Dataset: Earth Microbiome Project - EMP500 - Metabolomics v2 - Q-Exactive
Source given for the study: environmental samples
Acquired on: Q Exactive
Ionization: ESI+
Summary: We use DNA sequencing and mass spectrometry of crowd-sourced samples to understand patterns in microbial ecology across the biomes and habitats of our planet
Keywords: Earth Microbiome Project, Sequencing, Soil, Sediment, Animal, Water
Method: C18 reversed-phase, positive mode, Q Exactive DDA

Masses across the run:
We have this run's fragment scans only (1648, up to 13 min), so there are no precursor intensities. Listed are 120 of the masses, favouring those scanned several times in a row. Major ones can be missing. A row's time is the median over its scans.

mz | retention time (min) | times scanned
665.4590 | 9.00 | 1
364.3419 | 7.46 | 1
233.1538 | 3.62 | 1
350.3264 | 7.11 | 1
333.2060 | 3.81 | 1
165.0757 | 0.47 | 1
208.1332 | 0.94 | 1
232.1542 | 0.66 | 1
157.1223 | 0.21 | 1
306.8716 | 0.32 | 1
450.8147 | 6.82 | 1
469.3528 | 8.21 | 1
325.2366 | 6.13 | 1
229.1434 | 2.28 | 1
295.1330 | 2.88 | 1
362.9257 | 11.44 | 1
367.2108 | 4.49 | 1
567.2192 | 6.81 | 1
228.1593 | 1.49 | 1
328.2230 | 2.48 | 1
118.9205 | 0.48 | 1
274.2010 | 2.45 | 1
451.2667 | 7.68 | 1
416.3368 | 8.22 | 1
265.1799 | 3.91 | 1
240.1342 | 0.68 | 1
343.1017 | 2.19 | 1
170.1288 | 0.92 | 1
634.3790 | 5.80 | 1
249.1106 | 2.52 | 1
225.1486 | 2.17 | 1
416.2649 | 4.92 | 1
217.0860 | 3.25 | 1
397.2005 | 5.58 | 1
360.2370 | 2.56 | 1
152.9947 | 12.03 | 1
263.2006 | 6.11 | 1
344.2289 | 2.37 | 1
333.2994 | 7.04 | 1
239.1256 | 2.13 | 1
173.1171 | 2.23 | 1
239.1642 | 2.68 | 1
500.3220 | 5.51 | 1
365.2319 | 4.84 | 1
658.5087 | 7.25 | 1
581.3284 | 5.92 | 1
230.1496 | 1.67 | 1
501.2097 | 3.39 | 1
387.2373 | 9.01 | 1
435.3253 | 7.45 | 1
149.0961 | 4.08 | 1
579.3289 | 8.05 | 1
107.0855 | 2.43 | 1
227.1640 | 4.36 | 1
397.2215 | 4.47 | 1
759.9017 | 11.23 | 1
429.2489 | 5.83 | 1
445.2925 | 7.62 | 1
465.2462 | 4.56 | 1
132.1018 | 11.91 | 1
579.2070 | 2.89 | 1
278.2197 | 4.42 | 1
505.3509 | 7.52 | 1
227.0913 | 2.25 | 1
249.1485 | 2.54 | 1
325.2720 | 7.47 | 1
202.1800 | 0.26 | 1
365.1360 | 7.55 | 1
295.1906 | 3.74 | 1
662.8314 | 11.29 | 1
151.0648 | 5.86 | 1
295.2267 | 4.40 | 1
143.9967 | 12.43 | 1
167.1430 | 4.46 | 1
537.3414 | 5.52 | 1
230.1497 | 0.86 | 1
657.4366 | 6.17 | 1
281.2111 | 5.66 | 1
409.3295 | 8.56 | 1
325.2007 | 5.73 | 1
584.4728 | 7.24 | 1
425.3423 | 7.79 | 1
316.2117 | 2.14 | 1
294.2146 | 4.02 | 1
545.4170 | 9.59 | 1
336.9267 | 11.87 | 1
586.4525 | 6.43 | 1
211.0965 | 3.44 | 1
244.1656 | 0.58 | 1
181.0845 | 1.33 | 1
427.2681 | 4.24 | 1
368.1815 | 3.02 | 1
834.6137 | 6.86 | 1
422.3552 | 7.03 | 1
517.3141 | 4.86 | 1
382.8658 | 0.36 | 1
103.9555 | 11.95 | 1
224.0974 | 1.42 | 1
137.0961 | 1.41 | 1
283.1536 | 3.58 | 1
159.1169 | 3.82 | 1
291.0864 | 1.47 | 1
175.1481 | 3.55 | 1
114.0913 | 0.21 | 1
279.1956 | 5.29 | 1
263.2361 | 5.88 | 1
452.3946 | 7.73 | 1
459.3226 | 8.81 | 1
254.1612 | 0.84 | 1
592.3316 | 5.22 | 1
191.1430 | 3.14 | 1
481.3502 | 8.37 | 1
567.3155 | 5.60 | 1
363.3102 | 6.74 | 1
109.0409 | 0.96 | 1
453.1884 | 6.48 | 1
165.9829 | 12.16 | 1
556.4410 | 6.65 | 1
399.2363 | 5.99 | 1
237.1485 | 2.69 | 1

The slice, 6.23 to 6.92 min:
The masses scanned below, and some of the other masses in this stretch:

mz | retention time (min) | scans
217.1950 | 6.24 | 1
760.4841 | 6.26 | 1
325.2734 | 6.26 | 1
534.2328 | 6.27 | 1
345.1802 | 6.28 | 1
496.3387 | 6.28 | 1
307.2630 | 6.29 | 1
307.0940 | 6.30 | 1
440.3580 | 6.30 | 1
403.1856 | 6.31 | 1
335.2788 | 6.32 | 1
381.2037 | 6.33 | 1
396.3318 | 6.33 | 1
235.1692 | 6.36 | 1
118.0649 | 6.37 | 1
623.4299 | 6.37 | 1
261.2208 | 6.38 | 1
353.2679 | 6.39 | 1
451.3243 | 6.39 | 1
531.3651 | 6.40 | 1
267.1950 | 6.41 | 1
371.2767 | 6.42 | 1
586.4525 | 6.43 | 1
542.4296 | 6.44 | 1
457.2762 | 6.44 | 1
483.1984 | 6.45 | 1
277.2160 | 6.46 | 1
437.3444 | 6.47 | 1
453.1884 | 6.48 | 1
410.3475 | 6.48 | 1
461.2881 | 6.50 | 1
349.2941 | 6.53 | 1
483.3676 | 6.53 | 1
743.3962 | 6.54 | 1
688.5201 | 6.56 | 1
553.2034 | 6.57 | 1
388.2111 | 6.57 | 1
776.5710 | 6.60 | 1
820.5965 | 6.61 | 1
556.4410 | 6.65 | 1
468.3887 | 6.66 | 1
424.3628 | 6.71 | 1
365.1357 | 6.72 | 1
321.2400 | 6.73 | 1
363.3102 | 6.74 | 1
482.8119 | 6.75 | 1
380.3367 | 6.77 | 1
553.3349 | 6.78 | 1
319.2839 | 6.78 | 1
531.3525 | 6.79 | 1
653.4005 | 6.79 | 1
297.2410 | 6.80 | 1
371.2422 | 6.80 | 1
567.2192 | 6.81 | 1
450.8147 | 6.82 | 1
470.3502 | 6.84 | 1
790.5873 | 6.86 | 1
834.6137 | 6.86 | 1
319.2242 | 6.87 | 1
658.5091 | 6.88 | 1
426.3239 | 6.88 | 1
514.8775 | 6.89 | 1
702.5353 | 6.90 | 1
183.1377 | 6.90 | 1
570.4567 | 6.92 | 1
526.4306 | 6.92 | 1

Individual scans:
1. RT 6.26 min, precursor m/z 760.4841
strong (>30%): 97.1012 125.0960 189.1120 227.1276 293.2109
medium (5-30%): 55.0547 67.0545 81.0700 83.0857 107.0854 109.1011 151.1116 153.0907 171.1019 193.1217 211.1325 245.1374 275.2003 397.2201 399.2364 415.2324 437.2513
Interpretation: Likely formula C39H66O13 ([M+NH4]+, ion C39H70NO13+).
Annotated peaks: 415.2324: C21H35O8+; 399.2364: C21H35O7+; 293.2109: C18H29O3+; 275.2003: C18H27O2+; 245.1374: C12H21O5+; 227.1276: C12H19O4+; 211.1325: C12H19O3+; 193.1217: C12H17O2+; 189.1120: C9H17O4+; 171.1019: C9H15O3+; 153.0907: C9H13O2+; 151.1116: C10H15O+; 125.0960: C8H13O+; 109.1011: C8H13+; 107.0854: C8H11+; 97.1012: C7H13+; 83.0857: C6H11+; 81.0700: C6H9+; 67.0545: C5H7+; 55.0547: C4H7+

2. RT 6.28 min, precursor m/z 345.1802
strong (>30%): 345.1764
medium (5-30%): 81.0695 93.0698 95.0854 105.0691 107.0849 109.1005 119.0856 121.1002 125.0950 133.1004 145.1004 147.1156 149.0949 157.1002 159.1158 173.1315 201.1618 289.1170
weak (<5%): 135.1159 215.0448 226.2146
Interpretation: Precursor loses C4H8 to 289.1170. Fragments with one fitting formula: 119.0856 C9H11+, 95.0854 C7H11+, 93.0698 C7H9+, 81.0695 C6H9+. Formula: undetermined. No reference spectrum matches.

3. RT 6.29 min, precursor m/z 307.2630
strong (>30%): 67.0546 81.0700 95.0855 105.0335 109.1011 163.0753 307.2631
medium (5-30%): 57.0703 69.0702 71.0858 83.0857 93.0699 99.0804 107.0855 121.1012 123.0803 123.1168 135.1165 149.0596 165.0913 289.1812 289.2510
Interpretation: The ion is C20H35O2+.
Annotated peaks: 307.2631: C20H35O2+ precursor; 165.0913: C10H13O2+; 135.1165: C10H15+; 123.1168: C9H15+; 123.0803: C8H11O+; 109.1011: C8H13+; 107.0855: C8H11+; 105.0335: C7H5O+; 99.0804: C6H11O+; 95.0855: C7H11+; 93.0699: C7H9+; 83.0857: C6H11+; 81.0700: C6H9+; 71.0858: C5H11+; 69.0702: C5H9+; 67.0546: C5H7+; 57.0703: C4H9+

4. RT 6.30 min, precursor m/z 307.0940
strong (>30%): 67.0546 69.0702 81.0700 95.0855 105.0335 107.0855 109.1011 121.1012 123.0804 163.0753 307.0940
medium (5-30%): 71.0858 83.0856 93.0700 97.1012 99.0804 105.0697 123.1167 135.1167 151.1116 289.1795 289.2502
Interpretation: Likely formula C17H16O4 ([M+Na]+, ion C17H16NaO4+).
Structure candidates for C17H16O4 [M+Na]+, most likely first: CC(COC(=O)c1ccccc1)OC(=O)c1ccccc1, p=0.47; 3-benzoyloxypropyl benzoate, O=C(OCCCOC(=O)c1ccccc1)c1ccccc1, p=0.14; not listed, p=0.39
Annotated peaks: 307.0940: C17H16NaO4+ precursor; 163.0753: C10H11O2+; 123.0804: C8H11O+; 107.0855: C8H11+; 105.0697: C8H9+; 105.0335: C7H5O+; 99.0804: C6H11O+; 95.0855: C7H11+; 93.0700: C7H9+; 83.0856: C6H11+; 81.0700: C6H9+; 71.0858: C5H11+; 69.0702: C5H9+; 67.0546: C5H7+

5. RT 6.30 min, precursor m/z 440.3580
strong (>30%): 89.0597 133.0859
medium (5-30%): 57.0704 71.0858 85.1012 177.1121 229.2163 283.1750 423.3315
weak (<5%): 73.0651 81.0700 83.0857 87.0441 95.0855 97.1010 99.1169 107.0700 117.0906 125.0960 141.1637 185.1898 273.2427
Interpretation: Tentatively CCCCCCCCCCOCCOCCOCCOCCOCCOCCO or a related isomer (C22H46O7, [M+NH4]+).
Annotated peaks: 423.3315: C22H47O7+ loss of NH3; 283.1750: C12H27O7+; 229.2163: C14H29O2+; 177.1121: C8H17O4+; 133.0859: C6H13O3+; 89.0597: C4H9O2+; 85.1012: C6H13+; 83.0857: C6H11+; 73.0651: C4H9O+; 71.0858: C5H11+; 57.0704: C4H9+

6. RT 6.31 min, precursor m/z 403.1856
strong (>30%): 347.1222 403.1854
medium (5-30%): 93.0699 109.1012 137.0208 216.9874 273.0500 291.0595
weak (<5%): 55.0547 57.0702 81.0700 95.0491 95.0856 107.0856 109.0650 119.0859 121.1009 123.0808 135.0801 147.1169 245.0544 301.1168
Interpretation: Precursor loses C4H8 to 347.1222. Fragments with one fitting formula: 147.1169 C11H15+, 135.0801 C9H11O+, 123.0808 C8H11O+, 119.0859 C9H11+, 109.1012 C8H13+, 109.0650 C7H9O+, 107.0856 C8H11+, 95.0856 C7H11+, 95.0491 C6H7O+, 93.0699 C7H9+, 81.0700 C6H9+, 57.0702 C4H9+. Tentative formulas, best first: C17H33NaO7P+, score 0.16. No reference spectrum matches.

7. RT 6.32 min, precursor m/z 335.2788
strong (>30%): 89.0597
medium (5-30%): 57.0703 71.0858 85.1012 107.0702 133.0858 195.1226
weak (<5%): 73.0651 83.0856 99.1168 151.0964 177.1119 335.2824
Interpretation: Tentatively 2-[2-[2-(2-decoxyethoxy)ethoxy]ethoxy]ethanol, CCCCCCCCCCOCCOCCOCCOCCO or a related isomer (C18H38O5, [M+H]+). Class: Organooxygen compounds.
Annotated peaks: 335.2824: C18H39O5+ precursor; 195.1226: C8H19O5+; 107.0702: C4H11O3+; 85.1012: C6H13+; 71.0858: C5H11+; 57.0703: C4H9+

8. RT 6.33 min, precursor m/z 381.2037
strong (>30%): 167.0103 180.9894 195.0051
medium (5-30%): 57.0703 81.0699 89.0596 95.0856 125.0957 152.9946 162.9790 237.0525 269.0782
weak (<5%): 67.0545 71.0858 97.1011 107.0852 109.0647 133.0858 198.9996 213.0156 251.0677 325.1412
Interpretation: Tentative composition C17H34O7P+.
Annotated peaks: 325.1412: C13H26O7P+ loss of C4H8; 269.0782: C9H18O7P+; 237.0525: C8H14O6P+; 213.0156: C5H10O7P+; 198.9996: C4H8O7P+; 195.0051: C5H8O6P+; 180.9894: C4H6O6P+; 167.0103: C4H8O5P+; 162.9790: C4H4O5P+; 152.9946: C3H6O5P+; 133.0858: C6H13O3+; 125.0957: C8H13O+; 109.0647: C7H9O+; 95.0856: C7H11+; 89.0596: C4H9O2+; 81.0699: C6H9+; 71.0858: C5H11+; 57.0703: C4H9+

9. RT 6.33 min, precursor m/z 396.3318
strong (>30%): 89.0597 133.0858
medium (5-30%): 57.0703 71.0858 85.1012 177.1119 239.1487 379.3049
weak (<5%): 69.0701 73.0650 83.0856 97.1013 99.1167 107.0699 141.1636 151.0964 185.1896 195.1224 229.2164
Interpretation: Tentatively 2-[2-[2-[2-(2-decoxyethoxy)ethoxy]ethoxy]ethoxy]ethanol, CCCCCCCCCCOCCOCCOCCOCCOCCO or a related isomer (C20H42O6, [M+NH4]+). Class: Organooxygen compounds.
Annotated peaks: 379.3049: C20H43O6+ loss of NH3; 239.1487: C10H23O6+; 177.1119: C8H17O4+; 133.0858: C6H13O3+; 89.0597: C4H9O2+; 85.1012: C6H13+; 83.0856: C6H11+; 73.0650: C4H9O+; 71.0858: C5H11+; 57.0703: C4H9+

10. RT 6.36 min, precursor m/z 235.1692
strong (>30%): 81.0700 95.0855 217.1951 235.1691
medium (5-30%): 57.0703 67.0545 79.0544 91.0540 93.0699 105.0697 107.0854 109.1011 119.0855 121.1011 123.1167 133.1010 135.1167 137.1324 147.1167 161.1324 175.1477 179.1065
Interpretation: Likely formula C15H22O2 ([M+H]+, ion C15H23O2+).
Structure candidates for C15H22O2 [M+H]+, most likely first: 3,5-Ditert-butyl-4-hydroxybenzaldehyde, CC(C)(C)c1cc(C=O)cc(C(C)(C)C)c1O, p=0.22; 3,5-Di-tert-butylsalicylaldehyde, CC(C)(C)c1cc(C=O)c(O)c(C(C)(C)C)c1, p=0.13; 3,5-Di-tert-butylbenzoic acid, CC(C)(C)c1cc(C(=O)O)cc(C(C)(C)C)c1, p=0.04; not listed, p=0.61
Annotated peaks: 235.1691: C15H23O2+ precursor; 179.1065: C11H15O2+ loss of C4H8; 175.1477: C13H19+ loss of C2H4O2; 161.1324: C12H17+ loss of C3H6O2; 147.1167: C11H15+ loss of C4H8O2; 137.1324: C10H17+ loss of C5H6O2; 135.1167: C10H15+; 133.1010: C10H13+; 123.1167: C9H15+; 119.0855: C9H11+; 109.1011: C8H13+; 107.0854: C8H11+; 105.0697: C8H9+; 95.0855: C7H11+; 93.0699: C7H9+; 91.0540: C7H7+; 81.0700: C6H9+; 79.0544: C6H7+; 67.0545: C5H7+; 57.0703: C4H9+

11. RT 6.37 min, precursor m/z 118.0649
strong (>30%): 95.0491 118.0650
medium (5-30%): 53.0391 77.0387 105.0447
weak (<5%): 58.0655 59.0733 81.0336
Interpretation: Tentative composition C8H8N+.

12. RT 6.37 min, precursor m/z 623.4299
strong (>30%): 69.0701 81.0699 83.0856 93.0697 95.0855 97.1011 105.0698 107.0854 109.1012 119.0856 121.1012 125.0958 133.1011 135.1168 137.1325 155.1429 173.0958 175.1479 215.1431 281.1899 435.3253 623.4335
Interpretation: Tentative composition C39H59O6+.
Annotated peaks: 623.4335: C39H59O6+ precursor; 435.3253: C30H43O2+; 281.1899: C20H25O+; 215.1431: C15H19O+; 175.1479: C13H19+; 173.0958: C12H13O+; 155.1429: C10H19O+; 137.1325: C10H17+; 135.1168: C10H15+; 133.1011: C10H13+; 125.0958: C8H13O+; 119.0856: C9H11+; 109.1012: C8H13+; 107.0854: C8H11+; 105.0698: C8H9+; 97.1011: C7H13+; 95.0855: C7H11+; 93.0697: C7H9+; 83.0856: C6H11+; 81.0699: C6H9+; 69.0701: C5H9+

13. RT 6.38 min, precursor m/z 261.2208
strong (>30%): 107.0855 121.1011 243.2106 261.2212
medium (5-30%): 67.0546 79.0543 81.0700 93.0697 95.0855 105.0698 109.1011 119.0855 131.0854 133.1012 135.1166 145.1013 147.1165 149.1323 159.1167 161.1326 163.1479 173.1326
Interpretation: Tentatively the lipid FA 18:3 (C18H30O2, [M+H-H2O]+).
Annotated peaks: 261.2212: C18H29O+ precursor; 243.2106: C18H27+ loss of H2O; 173.1326: C13H17+ loss of C5H12O; 163.1479: C12H19+ loss of C6H10O; 161.1326: C12H17+; 159.1167: C12H15+; 149.1323: C11H17+; 147.1165: C11H15+; 145.1013: C11H13+; 135.1166: C10H15+; 133.1012: C10H13+; 131.0854: C10H11+; 119.0855: C9H11+; 109.1011: C8H13+; 107.0855: C8H11+; 105.0698: C8H9+; 95.0855: C7H11+; 93.0697: C7H9+; 81.0700: C6H9+; 79.0543: C6H7+; 67.0546: C5H7+

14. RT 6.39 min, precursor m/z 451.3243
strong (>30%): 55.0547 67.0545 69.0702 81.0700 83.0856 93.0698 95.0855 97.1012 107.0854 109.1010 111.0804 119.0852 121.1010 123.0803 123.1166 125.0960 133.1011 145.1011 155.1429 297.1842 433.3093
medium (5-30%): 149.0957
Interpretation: Fragments with one fitting formula: 155.1429 C10H19O+, 149.0957 C10H13O+, 145.1011 C11H13+, 133.1011 C10H13+, 125.0960 C8H13O+, 123.1166 C9H15+, 123.0803 C8H11O+, 119.0852 C9H11+, 111.0804 C7H11O+, 109.1010 C8H13+, 107.0854 C8H11+, 97.1012 C7H13+, 95.0855 C7H11+, 93.0698 C7H9+, 83.0856 C6H11+, 81.0700 C6H9+, 69.0702 C5H9+, 67.0545 C5H7+. Tentative formulas, best first: C27H47O3S+, score 0.15. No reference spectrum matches.

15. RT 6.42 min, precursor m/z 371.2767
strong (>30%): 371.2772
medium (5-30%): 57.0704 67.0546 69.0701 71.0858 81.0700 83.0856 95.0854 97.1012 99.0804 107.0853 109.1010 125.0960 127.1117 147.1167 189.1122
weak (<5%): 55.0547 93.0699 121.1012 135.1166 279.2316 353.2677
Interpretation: Tentative composition C21H39O5+.
Annotated peaks: 371.2772: C21H39O5+ precursor; 353.2677: C21H37O4+ loss of H2O; 279.2316: C18H31O2+ loss of C3H8O3; 189.1122: C9H17O4+; 147.1167: C11H15+; 135.1166: C10H15+; 127.1117: C8H15O+; 125.0960: C8H13O+; 109.1010: C8H13+; 107.0853: C8H11+; 99.0804: C6H11O+; 97.1012: C7H13+; 95.0854: C7H11+; 93.0699: C7H9+; 83.0856: C6H11+; 81.0700: C6H9+; 71.0858: C5H11+; 69.0701: C5H9+; 67.0546: C5H7+; 57.0704: C4H9+; 55.0547: C4H7+

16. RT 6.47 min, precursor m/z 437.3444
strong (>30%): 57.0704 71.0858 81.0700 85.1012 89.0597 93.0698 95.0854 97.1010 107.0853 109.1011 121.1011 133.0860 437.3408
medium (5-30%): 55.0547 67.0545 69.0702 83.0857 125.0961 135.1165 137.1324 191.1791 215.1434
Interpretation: Fragments with one fitting formula: 137.1324 C10H17+, 135.1165 C10H15+, 133.0860 C6H13O3+, 125.0961 C8H13O+, 109.1011 C8H13+, 107.0853 C8H11+, 97.1010 C7H13+, 95.0854 C7H11+, 93.0698 C7H9+, 89.0597 C4H9O2+, 85.1012 C6H13+, 83.0857 C6H11+, 81.0700 C6H9+, 71.0858 C5H11+, 69.0702 C5H9+, 67.0545 C5H7+, 57.0704 C4H9+, 55.0547 C4H7+. Formula: undetermined. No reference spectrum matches.

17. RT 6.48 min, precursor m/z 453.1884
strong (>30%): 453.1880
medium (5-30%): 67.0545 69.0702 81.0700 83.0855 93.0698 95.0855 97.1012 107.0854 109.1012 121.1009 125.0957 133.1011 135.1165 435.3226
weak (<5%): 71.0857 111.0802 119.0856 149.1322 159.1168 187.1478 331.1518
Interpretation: Likely formula C24H30O7 ([M+Na]+, ion C24H30NaO7+). A better scan would help confirm this.
Annotated peaks: 453.1880: C24H30NaO7+ precursor; 331.1518: C17H24NaO5+; 187.1478: C14H19+; 159.1168: C12H15+; 149.1322: C11H17+; 135.1165: C10H15+; 133.1011: C10H13+; 125.0957: C8H13O+; 119.0856: C9H11+; 111.0802: C7H11O+; 109.1012: C8H13+; 107.0854: C8H11+; 97.1012: C7H13+; 95.0855: C7H11+; 93.0698: C7H9+; 83.0855: C6H11+; 81.0700: C6H9+; 71.0857: C5H11+; 69.0702: C5H9+; 67.0545: C5H7+

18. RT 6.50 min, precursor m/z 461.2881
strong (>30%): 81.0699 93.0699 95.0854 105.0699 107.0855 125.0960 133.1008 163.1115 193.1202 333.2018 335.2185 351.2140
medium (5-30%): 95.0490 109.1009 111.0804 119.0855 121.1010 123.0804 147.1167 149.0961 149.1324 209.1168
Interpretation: Tentative composition C27H41O6+. This spectrum alone may not be enough to confirm it.
Annotated peaks: 209.1168: C12H17O3+; 163.1115: C11H15O+; 149.1324: C11H17+; 149.0961: C10H13O+; 147.1167: C11H15+; 133.1008: C10H13+; 125.0960: C8H13O+; 123.0804: C8H11O+; 119.0855: C9H11+; 111.0804: C7H11O+; 109.1009: C8H13+; 107.0855: C8H11+; 105.0699: C8H9+; 95.0854: C7H11+; 95.0490: C6H7O+; 93.0699: C7H9+; 81.0699: C6H9+

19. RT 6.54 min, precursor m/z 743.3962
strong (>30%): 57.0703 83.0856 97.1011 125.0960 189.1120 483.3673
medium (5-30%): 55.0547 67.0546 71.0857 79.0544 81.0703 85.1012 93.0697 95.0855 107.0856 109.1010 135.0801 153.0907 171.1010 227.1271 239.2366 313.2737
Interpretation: Tentatively the lipid PI 25:1;O2 (C34H63O15P, [M+H]+).
Annotated peaks: 483.3673: C28H51O6+; 313.2737: C19H37O3+; 239.2366: C16H31O+; 227.1271: C12H19O4+; 189.1120: C9H17O4+; 171.1010: C9H15O3+; 153.0907: C9H13O2+; 135.0801: C9H11O+; 125.0960: C8H13O+; 109.1010: C8H13+; 107.0856: C8H11+; 97.1011: C7H13+; 95.0855: C7H11+; 93.0697: C7H9+; 85.1012: C6H13+; 83.0856: C6H11+; 81.0703: C6H9+; 79.0544: C6H7+; 71.0857: C5H11+; 67.0546: C5H7+; 57.0703: C4H9+; 55.0547: C4H7+

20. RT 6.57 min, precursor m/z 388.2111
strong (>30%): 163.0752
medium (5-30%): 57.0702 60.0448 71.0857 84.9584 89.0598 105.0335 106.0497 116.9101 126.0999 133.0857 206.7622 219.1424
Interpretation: Tentative composition C22H30NO5+.
Annotated peaks: 163.0752: C10H11O2+; 105.0335: C7H5O+; 71.0857: C5H11+; 57.0702: C4H9+

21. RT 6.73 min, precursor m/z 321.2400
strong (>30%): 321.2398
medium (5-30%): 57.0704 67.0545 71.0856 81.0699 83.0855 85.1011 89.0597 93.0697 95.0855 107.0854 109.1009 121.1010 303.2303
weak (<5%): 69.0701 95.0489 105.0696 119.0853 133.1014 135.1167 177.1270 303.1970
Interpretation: Reads as siloxane background ion. A better scan would help confirm this.

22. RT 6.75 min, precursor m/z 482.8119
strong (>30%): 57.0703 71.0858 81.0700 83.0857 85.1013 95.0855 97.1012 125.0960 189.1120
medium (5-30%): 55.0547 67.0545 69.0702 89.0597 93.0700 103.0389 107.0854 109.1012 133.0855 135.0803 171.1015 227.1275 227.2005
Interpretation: Fragments with one fitting formula: 171.1015 C9H15O3+, 135.0803 C9H11O+, 133.0855 C6H13O3+, 125.0960 C8H13O+, 109.1012 C8H13+, 107.0854 C8H11+, 103.0389 C4H7O3+, 97.1012 C7H13+, 95.0855 C7H11+, 93.0700 C7H9+, 89.0597 C4H9O2+, 85.1013 C6H13+, 83.0857 C6H11+, 81.0700 C6H9+, 71.0858 C5H11+, 69.0702 C5H9+, 67.0545 C5H7+, 57.0703 C4H9+, 55.0547 C4H7+. Formula: undetermined. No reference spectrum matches.

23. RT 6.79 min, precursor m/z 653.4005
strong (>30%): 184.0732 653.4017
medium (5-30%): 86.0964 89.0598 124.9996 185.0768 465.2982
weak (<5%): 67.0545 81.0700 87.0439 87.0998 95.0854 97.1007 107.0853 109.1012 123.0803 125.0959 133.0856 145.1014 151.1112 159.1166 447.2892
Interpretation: Fragments with one fitting formula: 89.0598 C4H9O2+, 86.0964 C5H12N+. Formula: undetermined. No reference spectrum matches.

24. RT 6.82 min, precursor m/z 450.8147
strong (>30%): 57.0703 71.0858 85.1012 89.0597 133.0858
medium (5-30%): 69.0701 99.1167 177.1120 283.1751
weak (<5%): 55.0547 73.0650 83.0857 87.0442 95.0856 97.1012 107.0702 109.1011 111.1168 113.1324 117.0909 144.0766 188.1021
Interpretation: Fragments with one fitting formula: 133.0858 C6H13O3+, 99.1167 C7H15+, 89.0597 C4H9O2+, 85.1012 C6H13+, 71.0858 C5H11+, 69.0701 C5H9+, 57.0703 C4H9+. Formula: undetermined. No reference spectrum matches.

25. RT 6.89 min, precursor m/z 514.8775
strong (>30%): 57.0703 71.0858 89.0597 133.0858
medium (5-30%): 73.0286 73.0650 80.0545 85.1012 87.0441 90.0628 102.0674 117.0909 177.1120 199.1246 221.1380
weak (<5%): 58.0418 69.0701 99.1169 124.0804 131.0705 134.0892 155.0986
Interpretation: Fragments with one fitting formula: 133.0858 C6H13O3+, 117.0909 C6H13O2+, 89.0597 C4H9O2+, 87.0441 C4H7O2+, 85.1012 C6H13+, 73.0650 C4H9O+, 73.0286 C3H5O2+, 71.0858 C5H11+, 57.0703 C4H9+. Formula: undetermined. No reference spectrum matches.

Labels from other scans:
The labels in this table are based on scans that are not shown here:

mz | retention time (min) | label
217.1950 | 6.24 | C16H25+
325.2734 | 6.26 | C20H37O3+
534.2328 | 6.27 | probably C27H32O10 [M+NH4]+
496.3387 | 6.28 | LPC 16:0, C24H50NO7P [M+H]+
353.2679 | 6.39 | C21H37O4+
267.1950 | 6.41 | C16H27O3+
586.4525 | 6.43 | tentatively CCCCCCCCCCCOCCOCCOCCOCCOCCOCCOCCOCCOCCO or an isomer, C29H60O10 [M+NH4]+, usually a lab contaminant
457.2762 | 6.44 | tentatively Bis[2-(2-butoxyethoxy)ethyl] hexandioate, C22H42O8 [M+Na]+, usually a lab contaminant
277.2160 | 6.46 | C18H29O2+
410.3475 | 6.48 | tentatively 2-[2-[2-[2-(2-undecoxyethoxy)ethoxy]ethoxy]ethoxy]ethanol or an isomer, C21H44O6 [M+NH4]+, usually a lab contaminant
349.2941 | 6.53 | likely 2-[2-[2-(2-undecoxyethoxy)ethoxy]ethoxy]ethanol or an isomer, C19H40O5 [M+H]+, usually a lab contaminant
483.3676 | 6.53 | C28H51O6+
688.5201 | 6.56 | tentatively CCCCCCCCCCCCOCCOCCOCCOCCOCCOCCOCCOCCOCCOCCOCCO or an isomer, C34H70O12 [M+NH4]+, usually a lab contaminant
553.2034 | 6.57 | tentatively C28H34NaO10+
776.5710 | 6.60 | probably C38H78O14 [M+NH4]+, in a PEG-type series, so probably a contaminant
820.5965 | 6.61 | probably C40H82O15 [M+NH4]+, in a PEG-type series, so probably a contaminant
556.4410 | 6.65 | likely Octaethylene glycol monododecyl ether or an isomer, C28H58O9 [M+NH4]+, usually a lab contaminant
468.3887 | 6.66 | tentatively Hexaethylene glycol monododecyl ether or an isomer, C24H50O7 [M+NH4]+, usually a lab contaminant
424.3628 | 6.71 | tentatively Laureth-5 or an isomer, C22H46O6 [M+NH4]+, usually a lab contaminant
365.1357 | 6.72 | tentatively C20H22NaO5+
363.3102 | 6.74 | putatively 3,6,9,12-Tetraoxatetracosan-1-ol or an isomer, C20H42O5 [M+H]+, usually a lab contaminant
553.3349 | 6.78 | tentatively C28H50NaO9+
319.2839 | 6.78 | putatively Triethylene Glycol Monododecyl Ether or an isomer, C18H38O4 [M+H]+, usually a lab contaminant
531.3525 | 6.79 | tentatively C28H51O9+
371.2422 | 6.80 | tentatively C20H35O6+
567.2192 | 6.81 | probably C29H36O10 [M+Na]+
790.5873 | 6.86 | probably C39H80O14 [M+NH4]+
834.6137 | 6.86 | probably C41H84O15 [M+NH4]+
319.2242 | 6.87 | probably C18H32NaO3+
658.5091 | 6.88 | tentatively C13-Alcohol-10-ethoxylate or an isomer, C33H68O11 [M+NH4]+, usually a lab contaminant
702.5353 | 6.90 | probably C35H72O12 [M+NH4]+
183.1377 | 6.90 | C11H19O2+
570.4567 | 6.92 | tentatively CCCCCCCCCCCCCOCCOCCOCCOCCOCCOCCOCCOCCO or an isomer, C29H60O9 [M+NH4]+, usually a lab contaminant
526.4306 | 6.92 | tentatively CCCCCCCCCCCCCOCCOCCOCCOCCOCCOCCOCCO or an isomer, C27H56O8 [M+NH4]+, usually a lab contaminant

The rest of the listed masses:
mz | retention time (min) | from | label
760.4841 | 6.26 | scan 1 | probably C39H66O13 [M+NH4]+
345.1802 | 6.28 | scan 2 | no label
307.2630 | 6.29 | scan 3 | C20H35O2+
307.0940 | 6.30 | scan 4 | probably C17H16O4 [M+Na]+
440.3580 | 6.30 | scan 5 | tentatively CCCCCCCCCCOCCOCCOCCOCCOCCOCCO or an isomer, C22H46O7 [M+NH4]+, usually a lab contaminant
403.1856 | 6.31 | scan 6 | no label
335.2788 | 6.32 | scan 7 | tentatively 2-[2-[2-(2-decoxyethoxy)ethoxy]ethoxy]ethanol or an isomer, C18H38O5 [M+H]+, usually a lab contaminant
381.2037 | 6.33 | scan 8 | tentatively C17H34O7P+
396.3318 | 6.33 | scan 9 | tentatively 2-[2-[2-[2-(2-decoxyethoxy)ethoxy]ethoxy]ethoxy]ethanol or an isomer, C20H42O6 [M+NH4]+, usually a lab contaminant
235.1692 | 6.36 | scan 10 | probably C15H22O2 [M+H]+
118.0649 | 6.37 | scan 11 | tentatively C8H8N+
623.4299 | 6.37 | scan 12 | tentatively C39H59O6+
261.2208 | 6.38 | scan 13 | tentatively FA 18:3, C18H30O2 [M+H-H2O]+
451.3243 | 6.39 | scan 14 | no label
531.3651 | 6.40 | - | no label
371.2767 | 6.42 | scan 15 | tentatively C21H39O5+
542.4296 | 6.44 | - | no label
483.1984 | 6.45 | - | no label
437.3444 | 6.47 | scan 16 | no label
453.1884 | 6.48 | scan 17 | probably C24H30O7 [M+Na]+
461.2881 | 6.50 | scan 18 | tentatively C27H41O6+
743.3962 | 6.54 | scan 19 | tentatively PI 25:1;O2, C34H63O15P [M+H]+
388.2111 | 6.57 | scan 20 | tentatively C22H30NO5+
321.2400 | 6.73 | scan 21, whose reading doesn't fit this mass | no label
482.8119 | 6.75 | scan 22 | no label
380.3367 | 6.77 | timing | probably [M+NH4]+ of the molecule that gives 363.3102 (putatively 3,6,9,12-Tetraoxatetracosan-1-ol or an isomer), usually a lab contaminant
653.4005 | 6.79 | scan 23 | no label
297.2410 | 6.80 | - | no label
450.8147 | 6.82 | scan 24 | no label
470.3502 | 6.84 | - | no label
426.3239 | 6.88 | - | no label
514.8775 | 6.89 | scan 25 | no label

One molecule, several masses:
- At 6.74 min, 2 masses probably come from one molecule, putatively 3,6,9,12-Tetraoxatetracosan-1-ol or an isomer (C20H42O5), usually a lab contaminant: 363.3102 [M+H]+ and 380.3367 [M+NH4]+.